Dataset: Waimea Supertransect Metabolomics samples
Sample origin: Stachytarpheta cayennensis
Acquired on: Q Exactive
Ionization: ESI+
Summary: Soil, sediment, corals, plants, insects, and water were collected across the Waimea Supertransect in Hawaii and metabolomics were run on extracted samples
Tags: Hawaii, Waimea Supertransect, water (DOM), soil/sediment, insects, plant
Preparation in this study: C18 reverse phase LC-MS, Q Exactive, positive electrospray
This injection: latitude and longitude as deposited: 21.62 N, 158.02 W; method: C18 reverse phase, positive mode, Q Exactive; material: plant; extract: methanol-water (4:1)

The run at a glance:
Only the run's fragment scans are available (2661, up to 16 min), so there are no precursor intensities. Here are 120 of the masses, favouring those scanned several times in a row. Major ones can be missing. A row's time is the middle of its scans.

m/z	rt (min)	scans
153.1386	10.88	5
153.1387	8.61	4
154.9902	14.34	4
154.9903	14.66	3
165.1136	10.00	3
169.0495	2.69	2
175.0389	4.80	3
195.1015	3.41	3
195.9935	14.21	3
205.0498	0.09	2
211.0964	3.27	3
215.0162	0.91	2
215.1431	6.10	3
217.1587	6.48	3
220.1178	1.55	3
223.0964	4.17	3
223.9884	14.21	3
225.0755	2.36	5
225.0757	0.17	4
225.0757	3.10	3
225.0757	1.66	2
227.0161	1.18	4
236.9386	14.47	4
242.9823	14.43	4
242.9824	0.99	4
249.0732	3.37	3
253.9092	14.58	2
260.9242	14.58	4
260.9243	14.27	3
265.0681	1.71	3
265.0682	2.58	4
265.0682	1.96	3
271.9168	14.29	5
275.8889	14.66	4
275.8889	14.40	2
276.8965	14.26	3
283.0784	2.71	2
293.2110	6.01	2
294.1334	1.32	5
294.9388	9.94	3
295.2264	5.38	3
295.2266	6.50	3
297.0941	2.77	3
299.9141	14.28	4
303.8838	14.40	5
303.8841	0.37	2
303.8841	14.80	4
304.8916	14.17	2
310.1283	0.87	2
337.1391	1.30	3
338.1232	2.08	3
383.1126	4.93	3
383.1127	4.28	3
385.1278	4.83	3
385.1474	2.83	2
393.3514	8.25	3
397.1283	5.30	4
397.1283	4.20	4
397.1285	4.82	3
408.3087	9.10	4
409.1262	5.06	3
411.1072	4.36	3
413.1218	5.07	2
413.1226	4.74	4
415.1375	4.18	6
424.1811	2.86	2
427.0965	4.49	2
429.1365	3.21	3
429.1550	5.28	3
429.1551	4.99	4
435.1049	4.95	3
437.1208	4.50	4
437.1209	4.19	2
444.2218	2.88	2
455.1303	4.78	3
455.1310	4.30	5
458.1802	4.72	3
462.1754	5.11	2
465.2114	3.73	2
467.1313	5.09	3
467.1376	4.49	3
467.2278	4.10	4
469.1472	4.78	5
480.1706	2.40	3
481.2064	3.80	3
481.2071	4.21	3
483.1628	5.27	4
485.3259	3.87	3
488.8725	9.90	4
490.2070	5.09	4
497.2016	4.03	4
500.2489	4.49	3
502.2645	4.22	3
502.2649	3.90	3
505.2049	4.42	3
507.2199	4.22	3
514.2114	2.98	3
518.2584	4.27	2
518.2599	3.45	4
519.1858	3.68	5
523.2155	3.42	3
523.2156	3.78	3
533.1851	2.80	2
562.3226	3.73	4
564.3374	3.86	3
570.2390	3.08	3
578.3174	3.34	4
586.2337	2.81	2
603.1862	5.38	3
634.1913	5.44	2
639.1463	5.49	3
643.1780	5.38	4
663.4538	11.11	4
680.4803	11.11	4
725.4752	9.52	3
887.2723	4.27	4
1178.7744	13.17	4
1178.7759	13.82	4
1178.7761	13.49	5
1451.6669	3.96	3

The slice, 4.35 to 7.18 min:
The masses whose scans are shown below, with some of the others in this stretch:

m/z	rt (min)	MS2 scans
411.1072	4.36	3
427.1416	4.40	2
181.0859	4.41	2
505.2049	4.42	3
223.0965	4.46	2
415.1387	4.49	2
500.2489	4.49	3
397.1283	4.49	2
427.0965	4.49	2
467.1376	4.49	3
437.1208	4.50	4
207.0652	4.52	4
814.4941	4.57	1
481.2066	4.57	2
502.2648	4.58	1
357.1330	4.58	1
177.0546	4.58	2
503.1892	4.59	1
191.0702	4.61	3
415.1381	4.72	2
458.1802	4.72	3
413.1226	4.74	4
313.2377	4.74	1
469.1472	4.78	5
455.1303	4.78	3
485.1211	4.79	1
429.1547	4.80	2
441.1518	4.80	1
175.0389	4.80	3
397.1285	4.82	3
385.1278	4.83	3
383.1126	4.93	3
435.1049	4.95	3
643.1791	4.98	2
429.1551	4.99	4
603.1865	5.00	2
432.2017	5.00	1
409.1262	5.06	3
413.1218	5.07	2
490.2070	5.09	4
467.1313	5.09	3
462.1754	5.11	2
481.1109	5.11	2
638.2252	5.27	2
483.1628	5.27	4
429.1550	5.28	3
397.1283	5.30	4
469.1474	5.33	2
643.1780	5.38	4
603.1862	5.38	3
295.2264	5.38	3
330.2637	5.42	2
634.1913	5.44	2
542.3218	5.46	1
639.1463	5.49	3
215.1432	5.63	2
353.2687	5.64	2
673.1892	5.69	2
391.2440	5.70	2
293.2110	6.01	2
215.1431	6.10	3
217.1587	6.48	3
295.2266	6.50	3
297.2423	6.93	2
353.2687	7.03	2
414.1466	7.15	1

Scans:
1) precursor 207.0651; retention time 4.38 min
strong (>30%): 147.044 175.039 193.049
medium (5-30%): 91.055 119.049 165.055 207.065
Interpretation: The ion is C11H11O4+.
Assigned peaks:
91.055 = C7H7+
119.049 = C8H7O+ (C3H4O3 lost)
147.044 = C9H7O2+ (C2H4O2 lost)
165.055 = C9H9O3+ (C2H2O lost)
175.039 = C10H7O3+ (CH4O lost)
193.049 = C10H9O4+ (CH2 lost)
207.065 = precursor

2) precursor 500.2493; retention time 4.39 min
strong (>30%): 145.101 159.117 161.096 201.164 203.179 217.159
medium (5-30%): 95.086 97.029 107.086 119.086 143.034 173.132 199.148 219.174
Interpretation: Likely formula C24H34O10 ([M+NH4]+, ion C24H38NO10+).
Assigned peaks:
95.086 = C7H11+
97.029 = C5H5O2+
107.086 = C8H11+
119.086 = C9H11+
143.034 = C6H7O4+
145.101 = C11H13+
159.117 = C12H15+
161.096 = C11H13O+
173.132 = C13H17+
199.148 = C15H19+
201.164 = C15H21+
203.179 = C15H23+
217.159 = C15H21O+
219.174 = C15H23O+

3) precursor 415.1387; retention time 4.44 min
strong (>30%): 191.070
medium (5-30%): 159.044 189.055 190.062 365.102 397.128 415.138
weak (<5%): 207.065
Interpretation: The ion is C22H23O8+.
Assigned peaks:
159.044 = C10H7O2+
189.055 = C11H9O3+
191.070 = C11H11O3+
207.065 = C11H11O4+
365.102 = C21H17O6+
397.128 = C22H21O7+ (H2O lost)
415.138 = precursor

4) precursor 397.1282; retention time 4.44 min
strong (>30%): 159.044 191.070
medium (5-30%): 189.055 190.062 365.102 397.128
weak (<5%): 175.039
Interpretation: The ion is C22H21O7+.
Assigned peaks:
159.044 = C10H7O2+
175.039 = C10H7O3+
189.055 = C11H9O3+
190.062 = C11H10O3+•
191.070 = C11H11O3+
365.102 = C21H17O6+ (CH4O lost)
397.128 = precursor

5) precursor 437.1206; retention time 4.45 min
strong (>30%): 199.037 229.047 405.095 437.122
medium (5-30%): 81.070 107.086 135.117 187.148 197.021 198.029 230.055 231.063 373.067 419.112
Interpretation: Likely formula C22H22O8 ([M+Na]+, ion C22H22NaO8+).
Assigned peaks:
81.070 = C6H9+
107.086 = C8H11+
135.117 = C10H15+
187.148 = C14H19+
197.021 = C10H6NaO3+
198.029 = C10H7NaO3+•
199.037 = C10H8NaO3+
229.047 = C11H10NaO4+
231.063 = C11H12NaO4+
405.095 = C21H18NaO7+ (CH4O lost)
419.112 = C22H20NaO7+ (H2O lost)
437.122 = precursor

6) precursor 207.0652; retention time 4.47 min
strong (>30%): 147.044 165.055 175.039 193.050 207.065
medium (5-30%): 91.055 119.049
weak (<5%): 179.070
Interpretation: The ion is C11H11O4+.
Assigned peaks:
91.055 = C7H7+
119.049 = C8H7O+ (C3H4O3 lost)
147.044 = C9H7O2+ (C2H4O2 lost)
165.055 = C9H9O3+ (C2H2O lost)
175.039 = C10H7O3+ (CH4O lost)
179.070 = C10H11O3+ (CO lost)
193.050 = C10H9O4+ (CH2 lost)
207.065 = precursor

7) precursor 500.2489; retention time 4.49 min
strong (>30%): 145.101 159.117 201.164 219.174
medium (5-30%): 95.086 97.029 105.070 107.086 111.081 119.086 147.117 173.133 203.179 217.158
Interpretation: Likely formula C24H34O10 ([M+NH4]+, ion C24H38NO10+). Likely class: Prenol lipids.
Assigned peaks:
95.086 = C7H11+
97.029 = C5H5O2+
105.070 = C8H9+
107.086 = C8H11+
111.081 = C7H11O+
119.086 = C9H11+
145.101 = C11H13+
147.117 = C11H15+
159.117 = C12H15+
173.133 = C13H17+
201.164 = C15H21+
203.179 = C15H23+
217.158 = C15H21O+
219.174 = C15H23O+

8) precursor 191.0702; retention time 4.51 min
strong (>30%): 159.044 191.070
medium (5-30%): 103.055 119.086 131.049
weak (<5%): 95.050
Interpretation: Level 3: related to the [M+H-H2O]+ ion of Sinapyl alcohol, COc1cc(C=CCO)cc(OC)c1O, with -H2 (-2.0157 Da). (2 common, 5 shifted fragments) That gives C11H11O3+. Treat the relationship as a lead only.
Assigned peaks:
95.050 = C6H7O+ (C5H4O2 lost)
103.055 = C8H7+ (C3H4O3 lost)
119.086 = C9H11+ (C2O3 lost)
131.049 = C9H7O+ (C2H4O2 lost)
159.044 = C10H7O2+ (CH4O lost)
191.070 = precursor

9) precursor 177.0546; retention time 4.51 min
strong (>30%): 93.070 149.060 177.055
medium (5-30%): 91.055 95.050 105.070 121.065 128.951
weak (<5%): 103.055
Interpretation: The ion is C10H9O3+. Likely class: Benzofurans.
Assigned peaks:
91.055 = C7H7+ (C3H2O3 lost)
93.070 = C7H9+ (C3O3 lost)
95.050 = C6H7O+ (C4H2O2 lost)
103.055 = C8H7+ (C2H2O3 lost)
105.070 = C8H9+ (C2O3 lost)
121.065 = C8H9O+ (C2O2 lost)
149.060 = C9H9O2+ (CO lost)
177.055 = precursor

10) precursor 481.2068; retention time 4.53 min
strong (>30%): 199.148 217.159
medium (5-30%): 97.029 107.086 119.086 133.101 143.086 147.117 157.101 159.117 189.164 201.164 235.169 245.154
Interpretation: The ion is C24H33O10+.
Assigned peaks:
97.029 = C5H5O2+
107.086 = C8H11+
119.086 = C9H11+
133.101 = C10H13+
143.086 = C11H11+
147.117 = C11H15+
157.101 = C12H13+
159.117 = C12H15+
189.164 = C14H21+
199.148 = C15H19+
201.164 = C15H21+
217.159 = C15H21O+
235.169 = C15H23O2+
245.154 = C16H21O2+

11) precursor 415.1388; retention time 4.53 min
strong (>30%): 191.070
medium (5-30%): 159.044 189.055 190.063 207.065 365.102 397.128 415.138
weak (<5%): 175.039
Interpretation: Comes out with scan 5, and together they fit one molecule, C22H22O8, as [M+Na]+ there and [M+H]+ here. The ion is then C22H23O8+.
Assigned peaks:
159.044 = C10H7O2+
175.039 = C10H7O3+
189.055 = C11H9O3+
191.070 = C11H11O3+
207.065 = C11H11O4+
365.102 = C21H17O6+
397.128 = C22H21O7+ (H2O lost)
415.138 = precursor

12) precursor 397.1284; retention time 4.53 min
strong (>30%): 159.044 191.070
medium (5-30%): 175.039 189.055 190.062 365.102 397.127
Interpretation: The ion is C22H21O7+.
Assigned peaks:
159.044 = C10H7O2+
175.039 = C10H7O3+
189.055 = C11H9O3+
190.062 = C11H10O3+•
191.070 = C11H11O3+
365.102 = C21H17O6+ (CH4O lost)
397.127 = precursor

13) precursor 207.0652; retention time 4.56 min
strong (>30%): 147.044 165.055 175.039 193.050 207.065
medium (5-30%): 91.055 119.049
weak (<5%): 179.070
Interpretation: The ion is C11H11O4+.
Assigned peaks:
91.055 = C7H7+
119.049 = C8H7O+ (C3H4O3 lost)
147.044 = C9H7O2+ (C2H4O2 lost)
165.055 = C9H9O3+ (C2H2O lost)
175.039 = C10H7O3+ (CH4O lost)
179.070 = C10H11O3+ (CO lost)
193.050 = C10H9O4+ (CH2 lost)
207.065 = precursor

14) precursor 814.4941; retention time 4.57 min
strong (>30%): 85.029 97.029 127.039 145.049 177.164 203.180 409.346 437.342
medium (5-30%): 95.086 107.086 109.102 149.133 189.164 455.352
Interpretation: Likely formula C42H68O14 ([M+NH4]+, ion C42H72NO14+). Likely class: Prenol lipids.
Structure candidates for C42H68O14 [M+NH4]+, most likely first:
CC1(C)CCC2(C(=O)OC3OC(CO)C(OC4OC(CO)C(O)C(O)C4O)C(O)C3O)C(O)CC3(C)C(=CCC4C5(C)CCC(O)C(C)(C)C5CCC43C)C2C1 6%
CC1(C)CCC2(C(=O)O)CCC3(C)C(=CCC4C5(C)CCC(OC6OC(CO)C(O)C(O)C6OC6OC(CO)C(O)C(O)C6O)C(C)(CO)C5CCC43C)C2C1 5%
none of these 89%
Assigned peaks:
85.029 = C4H5O2+
95.086 = C7H11+
97.029 = C5H5O2+
107.086 = C8H11+
109.102 = C8H13+
127.039 = C6H7O3+
145.049 = C6H9O4+
149.133 = C11H17+
177.164 = C13H21+
189.164 = C14H21+
203.180 = C15H23+
409.346 = C29H45O+
437.342 = C30H45O2+
455.352 = C30H47O3+

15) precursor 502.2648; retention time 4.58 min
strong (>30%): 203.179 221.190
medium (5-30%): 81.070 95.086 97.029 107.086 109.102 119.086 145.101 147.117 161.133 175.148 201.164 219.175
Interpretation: Likely formula C24H36O10 ([M+NH4]+, ion C24H40NO10+).
Assigned peaks:
81.070 = C6H9+
95.086 = C7H11+
97.029 = C5H5O2+
107.086 = C8H11+
109.102 = C8H13+
119.086 = C9H11+
145.101 = C11H13+
147.117 = C11H15+
161.133 = C12H17+
175.148 = C13H19+
201.164 = C15H21+
203.179 = C15H23+
219.175 = C15H23O+
221.190 = C15H25O+

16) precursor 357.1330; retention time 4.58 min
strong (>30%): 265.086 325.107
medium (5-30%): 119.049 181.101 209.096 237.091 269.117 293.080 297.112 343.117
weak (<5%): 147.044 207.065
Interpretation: Likely formula C20H20O6 ([M+H]+, ion C20H21O6+).
Assigned peaks:
119.049 = C8H7O+
147.044 = C9H7O2+
181.101 = C14H13+
207.065 = C11H11O4+
209.096 = C15H13O+
237.091 = C16H13O2+
265.086 = C17H13O3+ (C3H8O3 lost)
269.117 = C17H17O3+ (C3H4O3 lost)
293.080 = C18H13O4+
297.112 = C18H17O4+ (C2H4O2 lost)
325.107 = C19H17O5+ (CH4O lost)

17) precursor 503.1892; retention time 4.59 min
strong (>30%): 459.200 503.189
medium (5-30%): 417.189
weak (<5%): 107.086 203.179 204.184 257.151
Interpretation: Likely formula C24H32O10 ([M+Na]+, ion C24H32NaO10+).
Assigned peaks:
107.086 = C8H11+
203.179 = C15H23+
257.151 = C15H22NaO2+
417.189 = C21H30NaO7+ (C3H2O3 lost)
459.200 = C23H32NaO8+ (CO2 lost)
503.189 = precursor

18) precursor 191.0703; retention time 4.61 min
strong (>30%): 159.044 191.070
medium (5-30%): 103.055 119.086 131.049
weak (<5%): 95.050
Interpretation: Level 3: related to the [M+H-H2O]+ ion of Sinapyl alcohol, COc1cc(C=CCO)cc(OC)c1O, with -H2 (-2.0157 Da). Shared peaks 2, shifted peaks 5. That gives C11H11O3+. The scaffold is a hypothesis.
Assigned peaks:
95.050 = C6H7O+ (C5H4O2 lost)
103.055 = C8H7+ (C3H4O3 lost)
119.086 = C9H11+ (C2O3 lost)
131.049 = C9H7O+ (C2H4O2 lost)
159.044 = C10H7O2+ (CH4O lost)
191.070 = precursor

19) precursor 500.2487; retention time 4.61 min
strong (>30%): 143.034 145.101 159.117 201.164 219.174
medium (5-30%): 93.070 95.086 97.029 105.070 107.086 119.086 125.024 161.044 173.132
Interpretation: Likely formula C24H34O10 ([M+NH4]+, ion C24H38NO10+). Likely class: Prenol lipids.
Assigned peaks:
93.070 = C7H9+
95.086 = C7H11+
97.029 = C5H5O2+
105.070 = C8H9+
107.086 = C8H11+
119.086 = C9H11+
125.024 = C6H5O3+
143.034 = C6H7O4+
145.101 = C11H13+
159.117 = C12H15+
161.044 = C6H9O5+
173.132 = C13H17+
201.164 = C15H21+
219.174 = C15H23O+

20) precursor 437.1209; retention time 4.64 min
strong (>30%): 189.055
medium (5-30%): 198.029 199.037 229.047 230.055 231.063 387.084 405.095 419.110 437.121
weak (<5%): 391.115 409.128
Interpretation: Likely formula C22H22O8 ([M+Na]+, ion C22H22NaO8+).
Assigned peaks:
189.055 = C11H9O3+
199.037 = C10H8NaO3+
229.047 = C11H10NaO4+
231.063 = C11H12NaO4+
391.115 = C21H20NaO6+ (CH2O2 lost)
405.095 = C21H18NaO7+ (CH4O lost)
409.128 = C21H22NaO7+ (CO lost)
419.110 = C22H20NaO7+ (H2O lost)
437.121 = precursor

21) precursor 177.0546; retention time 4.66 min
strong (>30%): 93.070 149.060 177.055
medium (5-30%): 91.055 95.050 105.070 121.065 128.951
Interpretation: The ion is C10H9O3+. Likely class: Benzofurans.
Assigned peaks:
91.055 = C7H7+ (C3H2O3 lost)
93.070 = C7H9+ (C3O3 lost)
95.050 = C6H7O+ (C4H2O2 lost)
105.070 = C8H9+ (C2O3 lost)
121.065 = C8H9O+ (C2O2 lost)
149.060 = C9H9O2+ (CO lost)
177.055 = precursor

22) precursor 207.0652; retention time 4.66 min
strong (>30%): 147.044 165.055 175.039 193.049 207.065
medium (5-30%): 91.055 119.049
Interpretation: The ion is C11H11O4+.
Assigned peaks:
91.055 = C7H7+
119.049 = C8H7O+ (C3H4O3 lost)
147.044 = C9H7O2+ (C2H4O2 lost)
165.055 = C9H9O3+ (C2H2O lost)
175.039 = C10H7O3+ (CH4O lost)
193.049 = C10H9O4+ (CH2 lost)
207.065 = precursor

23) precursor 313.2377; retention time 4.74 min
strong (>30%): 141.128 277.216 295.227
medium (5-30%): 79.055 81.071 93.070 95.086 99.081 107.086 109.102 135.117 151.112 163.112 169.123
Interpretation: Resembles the [M+H]+ spectrum of FA 18:2;O (m/z 297.2424); the precursor differs by +O. (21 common, 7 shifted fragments) That gives C18H32O4 ([M+H]+). The link is tentative.
Assigned peaks:
79.055 = C6H7+
81.071 = C6H9+
93.070 = C7H9+
95.086 = C7H11+
99.081 = C6H11O+
107.086 = C8H11+
109.102 = C8H13+
135.117 = C10H15+
151.112 = C10H15O+
163.112 = C11H15O+
169.123 = C10H17O2+
277.216 = C18H29O2+ (2 H2O lost)
295.227 = C18H31O3+ (H2O lost)

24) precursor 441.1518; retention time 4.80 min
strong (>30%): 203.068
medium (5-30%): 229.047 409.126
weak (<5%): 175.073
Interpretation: Likely formula C22H26O8 ([M+Na]+, ion C22H26NaO8+). This scan alone may not settle the call.
Assigned peaks:
175.073 = C9H12NaO2+
203.068 = C10H12NaO3+
229.047 = C11H10NaO4+
409.126 = C21H22NaO7+ (CH4O lost)

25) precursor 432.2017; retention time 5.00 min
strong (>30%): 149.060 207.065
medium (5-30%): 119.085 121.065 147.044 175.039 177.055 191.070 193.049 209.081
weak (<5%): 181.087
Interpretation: The ion is C23H30NO7+.
Assigned peaks:
119.085 = C9H11+
121.065 = C8H9O+
147.044 = C9H7O2+
149.060 = C9H9O2+
175.039 = C10H7O3+
177.055 = C10H9O3+
181.087 = C10H13O3+
191.070 = C11H11O3+
193.049 = C10H9O4+
207.065 = C11H11O4+
209.081 = C11H13O4+

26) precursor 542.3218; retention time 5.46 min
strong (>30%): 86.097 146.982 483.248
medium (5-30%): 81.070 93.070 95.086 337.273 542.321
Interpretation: Probably LPC 18:2, C26H50NO7P, as [M+Na]+.
Assigned peaks:
81.070 = C6H9+
86.097 = C5H12N+
93.070 = C7H9+
95.086 = C7H11+
146.982 = C2H5NaO4P+
483.248 = C23H41NaO7P+ (C3H9N lost)
542.321 = precursor

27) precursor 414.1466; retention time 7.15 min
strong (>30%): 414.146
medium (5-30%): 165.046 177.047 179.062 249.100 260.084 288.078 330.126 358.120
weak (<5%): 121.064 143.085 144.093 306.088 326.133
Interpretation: Best ion formula, uncertain: C23H25ClNO4+.
Assigned peaks:
121.064 = C8H9O+
143.085 = C11H11+
144.093 = C11H12+•
165.046 = C10H10Cl+
177.047 = C11H10Cl+
179.062 = C11H12Cl+
249.100 = C13H15NO4+•
260.084 = C15H15ClNO+
288.078 = C16H15ClNO2+
330.126 = C19H21ClNO2+ (C4H4O2 lost)
414.146 = precursor

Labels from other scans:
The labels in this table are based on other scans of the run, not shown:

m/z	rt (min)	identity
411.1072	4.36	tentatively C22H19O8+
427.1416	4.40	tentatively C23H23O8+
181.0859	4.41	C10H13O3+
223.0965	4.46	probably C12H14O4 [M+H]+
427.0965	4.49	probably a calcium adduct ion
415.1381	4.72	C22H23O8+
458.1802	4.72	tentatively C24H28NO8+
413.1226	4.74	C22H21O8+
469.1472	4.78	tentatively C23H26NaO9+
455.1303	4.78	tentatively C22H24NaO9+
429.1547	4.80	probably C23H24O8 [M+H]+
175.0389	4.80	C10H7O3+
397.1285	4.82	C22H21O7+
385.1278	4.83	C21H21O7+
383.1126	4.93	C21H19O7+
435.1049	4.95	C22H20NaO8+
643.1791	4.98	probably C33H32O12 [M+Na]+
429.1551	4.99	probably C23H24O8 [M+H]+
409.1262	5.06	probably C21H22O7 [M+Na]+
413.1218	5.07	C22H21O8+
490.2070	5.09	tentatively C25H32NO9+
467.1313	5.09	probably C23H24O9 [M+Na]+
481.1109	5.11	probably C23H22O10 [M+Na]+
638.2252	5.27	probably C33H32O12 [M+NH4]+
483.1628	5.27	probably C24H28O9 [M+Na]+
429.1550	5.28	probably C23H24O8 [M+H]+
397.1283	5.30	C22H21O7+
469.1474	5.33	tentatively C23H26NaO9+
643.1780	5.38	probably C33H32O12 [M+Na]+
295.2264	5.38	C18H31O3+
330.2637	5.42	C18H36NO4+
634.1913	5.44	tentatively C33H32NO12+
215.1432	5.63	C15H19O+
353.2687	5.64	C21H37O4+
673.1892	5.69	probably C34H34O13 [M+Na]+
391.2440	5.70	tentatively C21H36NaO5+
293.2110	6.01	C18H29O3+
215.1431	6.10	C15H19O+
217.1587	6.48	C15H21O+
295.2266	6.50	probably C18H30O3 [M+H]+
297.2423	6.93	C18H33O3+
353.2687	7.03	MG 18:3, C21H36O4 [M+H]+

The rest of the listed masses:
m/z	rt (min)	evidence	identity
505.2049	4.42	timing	probably [M+Na]+ of the molecule that gives 500.2489 (C24H34O10)
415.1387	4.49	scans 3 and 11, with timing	probably [M+H]+ of the molecule that gives 437.1208 (C22H22O8)
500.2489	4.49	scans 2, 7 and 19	probably C24H34O10 [M+NH4]+
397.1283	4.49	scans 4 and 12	C22H21O7+
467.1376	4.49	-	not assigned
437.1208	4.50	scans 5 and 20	probably C22H22O8 [M+Na]+
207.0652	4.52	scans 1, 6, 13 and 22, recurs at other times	C11H11O4+ (perhaps background, or a peak's tail)
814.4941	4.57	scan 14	probably C42H68O14 [M+NH4]+
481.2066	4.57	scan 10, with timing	probably [M+H]+ of the molecule that gives 503.1892 (C24H32O10)
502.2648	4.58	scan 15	probably C24H36O10 [M+NH4]+
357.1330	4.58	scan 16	probably C20H20O6 [M+H]+
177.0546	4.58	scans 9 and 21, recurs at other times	C10H9O3+ (perhaps background, or a peak's tail)
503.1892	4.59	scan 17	probably C24H32O10 [M+Na]+
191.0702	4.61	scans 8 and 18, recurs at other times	C11H11O3+ (perhaps background, or a peak's tail)
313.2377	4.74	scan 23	probably C18H32O4 [M+H]+
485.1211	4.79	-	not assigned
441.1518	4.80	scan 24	probably C22H26O8 [M+Na]+
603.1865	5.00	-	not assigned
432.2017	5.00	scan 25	C23H30NO7+
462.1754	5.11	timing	probably [M+NH4]+ of the molecule that gives 467.1313 (C23H24O9)
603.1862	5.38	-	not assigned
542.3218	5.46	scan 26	likely LPC 18:2, C26H50NO7P [M+Na]+
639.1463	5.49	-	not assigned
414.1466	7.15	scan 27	tentatively C23H25ClNO4+

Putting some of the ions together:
- At 4.49 min, 2 masses probably come from one molecule, C24H34O10: 500.2489 [M+NH4]+ and 505.2049 [M+Na]+.
- At 4.50 min, 2 masses probably come from one molecule, C22H22O8: 437.1208 [M+Na]+ and 415.1387 [M+H]+.
- At 4.59 min, 2 masses probably come from one molecule, C24H32O10: 503.1892 [M+Na]+ and 481.2066 [M+H]+.
- At 5.09 min, 2 masses probably come from one molecule, C23H24O9: 467.1313 [M+Na]+ and 462.1754 [M+NH4]+.